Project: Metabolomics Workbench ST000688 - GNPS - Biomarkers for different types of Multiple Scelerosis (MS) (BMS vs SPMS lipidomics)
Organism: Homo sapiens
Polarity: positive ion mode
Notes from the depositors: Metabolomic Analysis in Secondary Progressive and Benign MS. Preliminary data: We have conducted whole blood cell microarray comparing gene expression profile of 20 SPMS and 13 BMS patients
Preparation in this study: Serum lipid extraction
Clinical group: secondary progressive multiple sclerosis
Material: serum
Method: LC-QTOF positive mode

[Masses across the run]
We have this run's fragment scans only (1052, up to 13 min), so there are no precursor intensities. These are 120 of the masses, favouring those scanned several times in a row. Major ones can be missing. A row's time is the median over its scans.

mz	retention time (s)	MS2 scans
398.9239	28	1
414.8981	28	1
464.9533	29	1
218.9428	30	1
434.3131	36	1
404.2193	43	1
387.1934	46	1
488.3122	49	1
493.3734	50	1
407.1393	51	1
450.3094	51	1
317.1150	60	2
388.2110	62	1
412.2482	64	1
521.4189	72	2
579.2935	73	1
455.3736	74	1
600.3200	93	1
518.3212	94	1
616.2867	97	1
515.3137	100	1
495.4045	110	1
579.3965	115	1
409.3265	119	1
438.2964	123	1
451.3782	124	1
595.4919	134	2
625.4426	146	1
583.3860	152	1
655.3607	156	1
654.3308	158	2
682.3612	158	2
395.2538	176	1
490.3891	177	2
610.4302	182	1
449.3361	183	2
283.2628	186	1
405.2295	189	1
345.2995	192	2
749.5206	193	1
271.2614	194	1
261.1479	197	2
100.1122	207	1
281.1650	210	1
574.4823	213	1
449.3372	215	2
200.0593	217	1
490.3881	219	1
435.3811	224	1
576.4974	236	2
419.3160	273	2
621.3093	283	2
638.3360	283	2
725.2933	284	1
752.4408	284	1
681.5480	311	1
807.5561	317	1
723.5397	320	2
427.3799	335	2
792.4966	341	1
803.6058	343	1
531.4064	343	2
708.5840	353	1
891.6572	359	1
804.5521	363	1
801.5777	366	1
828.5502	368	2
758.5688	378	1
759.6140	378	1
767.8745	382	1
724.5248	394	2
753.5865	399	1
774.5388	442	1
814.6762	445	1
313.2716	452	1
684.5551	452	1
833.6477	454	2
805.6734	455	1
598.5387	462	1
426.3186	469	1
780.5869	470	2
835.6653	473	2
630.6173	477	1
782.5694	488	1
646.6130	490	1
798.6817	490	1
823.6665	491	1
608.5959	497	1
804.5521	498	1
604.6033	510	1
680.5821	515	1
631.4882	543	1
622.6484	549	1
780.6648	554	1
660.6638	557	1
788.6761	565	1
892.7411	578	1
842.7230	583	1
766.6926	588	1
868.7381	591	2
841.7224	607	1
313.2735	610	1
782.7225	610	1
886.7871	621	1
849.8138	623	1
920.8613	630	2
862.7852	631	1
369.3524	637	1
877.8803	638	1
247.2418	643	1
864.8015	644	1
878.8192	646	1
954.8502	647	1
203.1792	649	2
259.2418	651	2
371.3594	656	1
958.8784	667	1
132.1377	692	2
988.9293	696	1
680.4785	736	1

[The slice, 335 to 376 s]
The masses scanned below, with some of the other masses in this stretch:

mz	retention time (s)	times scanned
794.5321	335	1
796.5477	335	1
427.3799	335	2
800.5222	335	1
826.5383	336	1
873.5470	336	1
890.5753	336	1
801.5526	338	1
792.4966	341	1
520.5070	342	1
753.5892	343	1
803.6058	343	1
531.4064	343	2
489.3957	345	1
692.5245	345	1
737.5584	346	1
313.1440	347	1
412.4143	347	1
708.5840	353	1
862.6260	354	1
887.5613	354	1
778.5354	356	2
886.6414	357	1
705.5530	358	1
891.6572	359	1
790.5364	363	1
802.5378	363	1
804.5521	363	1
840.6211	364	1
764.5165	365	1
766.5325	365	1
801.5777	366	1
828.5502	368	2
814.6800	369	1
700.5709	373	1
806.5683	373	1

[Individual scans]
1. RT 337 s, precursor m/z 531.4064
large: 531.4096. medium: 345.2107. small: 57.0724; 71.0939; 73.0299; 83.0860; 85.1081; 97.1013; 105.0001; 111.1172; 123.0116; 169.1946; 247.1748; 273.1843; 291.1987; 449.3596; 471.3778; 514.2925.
Likely formula C30H58O5S ([M+H]+, ion C30H59O5S+). Estimated probability 0.87.
Ranked candidates for C30H58O5S [M+H]+: CCCCCCCCCCCCOC(=O)CCSCCC(=O)OCCCCCCCCCCCCO (in silico) (14%) | Didodecyl 3,3'-sulphinylbispropionate, CCCCCCCCCCCCOC(=O)CC[S+]([O-])CCC(=O)OCCCCCCCCCCCC (13%) | CCCCCCCCCCCCOC(=O)CCSCCC(=O)OCCCCCCC(O)CCCCC (8%) | none of these (65%)
Assigned peaks: m/z 531.4096 C30H59O5S+ (precursor) | m/z 449.3596 C28H49O4+ | m/z 345.2107 C18H33O4S+ loss of C12H26O | m/z 291.1987 C15H31O3S+ | m/z 273.1843 C18H25O2+ | m/z 169.1946 C12H25+ | m/z 123.0116 C3H7O3S+ | m/z 111.1172 C8H15+ | m/z 105.0001 C3H5O2S+ | m/z 97.1013 C7H13+ | m/z 83.0860 C6H11+

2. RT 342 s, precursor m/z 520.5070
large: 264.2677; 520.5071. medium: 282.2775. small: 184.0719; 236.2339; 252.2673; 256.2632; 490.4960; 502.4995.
[M+H-H2O]+ of Cer 18:1;O2/16:0, C34H67NO3 (rule-based lipid annotation). Double-bond positions are not determined.
Assigned peaks: m/z 520.5071 C34H66NO2+ (precursor) | m/z 502.4995 C34H64NO+ loss of H2O | m/z 490.4960 C33H64NO+ loss of CH2O | m/z 282.2775 C18H36NO+ | m/z 264.2677 C18H34N+ | m/z 252.2673 C17H34N+

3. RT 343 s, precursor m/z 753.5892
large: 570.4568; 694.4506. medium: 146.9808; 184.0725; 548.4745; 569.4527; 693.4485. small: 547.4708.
Best ion formula, uncertain: C43H82N2O6P+.

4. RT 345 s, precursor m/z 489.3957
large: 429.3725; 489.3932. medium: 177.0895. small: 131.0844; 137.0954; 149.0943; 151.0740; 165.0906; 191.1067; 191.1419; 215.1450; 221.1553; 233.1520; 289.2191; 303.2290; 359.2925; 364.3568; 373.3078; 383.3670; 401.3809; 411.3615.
The ion is C31H53O4+. Estimated probability 0.98.
Assigned peaks: m/z 489.3932 C31H53O4+ (precursor) | m/z 429.3725 C29H49O2+ loss of C2H4O2 | m/z 411.3615 C29H47O+ loss of C2H6O3 | m/z 383.3670 C28H47+ loss of C3H6O4 | m/z 373.3078 C25H41O2+ loss of C6H12O2 | m/z 233.1520 C15H21O2+ | m/z 191.1419 C13H19O+ | m/z 177.0895 C11H13O2+ | m/z 165.0906 C10H13O2+ | m/z 137.0954 C9H13O+ | m/z 131.0844 C10H11+

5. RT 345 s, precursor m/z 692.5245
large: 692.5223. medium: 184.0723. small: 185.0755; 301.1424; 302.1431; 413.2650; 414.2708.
Fragments are those of a phosphatidylcholine. Mass fits PC 29:0, C37H74NO8P, as [M+H]+.
Assigned peaks: m/z 692.5223 C37H75NO8P+ (precursor) | m/z 413.2650 C19H42O7P+ | m/z 184.0723 C5H15NO4P+

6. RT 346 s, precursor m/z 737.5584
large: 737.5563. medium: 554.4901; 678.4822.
Likely formula C40H79N2O6P ([M+Na]+, ion C40H79N2NaO6P+). Estimated probability 0.96.
Assigned peaks: m/z 737.5563 C40H79N2NaO6P+ (precursor) | m/z 678.4822 C37H70NNaO6P+ loss of C3H9N

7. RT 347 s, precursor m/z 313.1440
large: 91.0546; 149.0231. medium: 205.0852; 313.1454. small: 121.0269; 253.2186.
[M+H]+ of C19H20O4; a weak lead is Benzyl butyl phthalate, CCCCOC(=O)c1ccccc1C(=O)OCc1ccccc1 or something close to it. Estimated probability 0.58.
Assigned peaks: m/z 313.1454 C19H21O4+ (precursor) | m/z 205.0852 C12H13O3+ loss of C7H8O | m/z 149.0231 C8H5O3+ loss of C11H16O | m/z 91.0546 C7H7+

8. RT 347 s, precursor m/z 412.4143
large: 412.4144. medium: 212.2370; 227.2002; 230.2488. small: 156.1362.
Likely formula C26H53NO2 ([M+H]+, ion C26H54NO2+). Estimated probability 1.00.
Ranked candidates for C26H53NO2 [M+H]+: CCCCCCCCCCCCNCCOC(=O)CCCCCCCCCCC (in silico) (14%) | none of these (86%)
Assigned peaks: m/z 412.4144 C26H54NO2+ (precursor) | m/z 230.2488 C14H32NO+ loss of C12H22O | m/z 227.2002 C14H27O2+ loss of C12H27N | m/z 212.2370 C14H30N+

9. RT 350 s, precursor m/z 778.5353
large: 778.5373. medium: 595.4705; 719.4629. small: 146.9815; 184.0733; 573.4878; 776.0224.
Best ion formula, uncertain: C42H78NNaO8P+. Estimated probability 0.51.
Assigned peaks: m/z 778.5373 C42H78NNaO8P+ (precursor) | m/z 719.4629 C39H69NaO8P+ loss of C3H9N | m/z 146.9815 C2H5NaO4P+

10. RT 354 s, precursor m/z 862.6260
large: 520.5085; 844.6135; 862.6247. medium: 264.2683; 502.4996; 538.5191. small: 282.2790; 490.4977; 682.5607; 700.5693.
A weak lead: Hex2Cer 34:1;O2, C46H87NO13, [M+H]+. Estimated probability 0.67.
Assigned peaks: m/z 862.6247 C46H88NO13+ (precursor) | m/z 844.6135 C46H86NO12+ loss of H2O | m/z 700.5693 C40H78NO8+ loss of C6H10O5 | m/z 682.5607 C40H76NO7+ loss of C6H12O6 | m/z 538.5191 C34H68NO3+ | m/z 520.5085 C34H66NO2+ | m/z 502.4996 C34H64NO+ | m/z 264.2683 C18H34N+

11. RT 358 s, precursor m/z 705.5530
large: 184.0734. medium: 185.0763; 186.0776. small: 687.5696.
Likely formula C38H77N2O7P ([M+H]+, ion C38H78N2O7P+). Estimated probability 0.72.
Assigned peaks: m/z 184.0734 C5H15NO4P+

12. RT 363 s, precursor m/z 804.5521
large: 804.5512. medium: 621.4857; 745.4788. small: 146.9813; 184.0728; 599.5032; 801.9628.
Likely formula C44H80NO8P ([M+Na]+, ion C44H80NNaO8P+). Estimated probability 0.92.
Assigned peaks: m/z 804.5512 C44H80NNaO8P+ (precursor) | m/z 745.4788 C41H71NaO8P+ loss of C3H9N | m/z 146.9813 C2H5NaO4P+

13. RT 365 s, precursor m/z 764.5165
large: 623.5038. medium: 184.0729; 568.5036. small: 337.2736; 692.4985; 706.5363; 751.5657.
The ion is C43H75NO8P+. Estimated probability 0.99. Likely class: Glycerophospholipids.
Assigned peaks: m/z 692.4985 C40H71NO6P+ loss of C3H4O2 | m/z 623.5038 C41H67O4+ loss of C2H8NO4P | m/z 337.2736 C21H37O3+ | m/z 184.0729 C5H15NO4P+

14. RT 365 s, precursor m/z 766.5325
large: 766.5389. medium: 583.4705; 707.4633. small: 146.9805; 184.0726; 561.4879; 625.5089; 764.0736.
The ion is C41H78NNaO8P+. Estimated probability 0.98.
Assigned peaks: m/z 766.5389 C41H78NNaO8P+ (precursor) | m/z 707.4633 C38H69NaO8P+ loss of C3H9N | m/z 146.9805 C2H5NaO4P+

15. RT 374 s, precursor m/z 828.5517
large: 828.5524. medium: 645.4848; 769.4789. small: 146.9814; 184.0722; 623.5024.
Likely formula C46H80NO8P ([M+Na]+, ion C46H80NNaO8P+). Estimated probability 0.92. Likely class: Glycerophospholipids.
Assigned peaks: m/z 828.5524 C46H80NNaO8P+ (precursor) | m/z 769.4789 C43H71NaO8P+ loss of C3H9N

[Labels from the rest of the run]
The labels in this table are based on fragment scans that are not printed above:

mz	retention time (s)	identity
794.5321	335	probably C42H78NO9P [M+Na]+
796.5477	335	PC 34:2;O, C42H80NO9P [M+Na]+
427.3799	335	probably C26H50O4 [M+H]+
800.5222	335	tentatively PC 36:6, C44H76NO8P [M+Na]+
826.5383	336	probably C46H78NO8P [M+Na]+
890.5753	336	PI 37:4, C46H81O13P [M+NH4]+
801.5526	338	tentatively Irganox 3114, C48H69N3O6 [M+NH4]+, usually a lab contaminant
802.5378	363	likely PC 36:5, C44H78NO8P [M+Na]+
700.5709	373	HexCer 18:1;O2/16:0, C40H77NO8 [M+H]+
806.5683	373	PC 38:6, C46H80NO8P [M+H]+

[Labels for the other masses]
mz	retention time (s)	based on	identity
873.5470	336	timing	probably [M+H]+ of the molecule that gives 890.5753 (PI 37:4)
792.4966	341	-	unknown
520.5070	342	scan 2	Cer 18:1;O2/16:0, C34H67NO3 [M+H-H2O]+
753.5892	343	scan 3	tentatively C43H82N2O6P+
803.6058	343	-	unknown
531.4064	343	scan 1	probably C30H58O5S [M+H]+
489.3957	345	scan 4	C31H53O4+
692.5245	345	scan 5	PC 29:0, C37H74NO8P [M+H]+
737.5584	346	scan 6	probably C40H79N2O6P [M+Na]+
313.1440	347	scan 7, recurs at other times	tentatively Benzyl butyl phthalate or an isomer, C19H20O4 [M+H]+, usually a lab contaminant (perhaps background, or a peak's tail)
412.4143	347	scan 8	probably C26H53NO2 [M+H]+
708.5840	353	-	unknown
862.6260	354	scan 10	tentatively Hex2Cer 34:1;O2, C46H87NO13 [M+H]+
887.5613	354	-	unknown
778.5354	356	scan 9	tentatively C42H78NNaO8P+
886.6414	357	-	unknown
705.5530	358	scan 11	probably C38H77N2O7P [M+H]+
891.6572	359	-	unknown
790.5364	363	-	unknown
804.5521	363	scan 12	probably C44H80NO8P [M+Na]+
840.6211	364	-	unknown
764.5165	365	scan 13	C43H75NO8P+
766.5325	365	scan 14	C41H78NNaO8P+
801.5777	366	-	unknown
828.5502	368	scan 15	probably C46H80NO8P [M+Na]+
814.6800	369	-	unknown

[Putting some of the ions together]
- At 336 s, 2 masses probably come from one molecule, PI 37:4 (C46H81O13P): 890.5753 [M+NH4]+ and 873.5470 [M+H]+.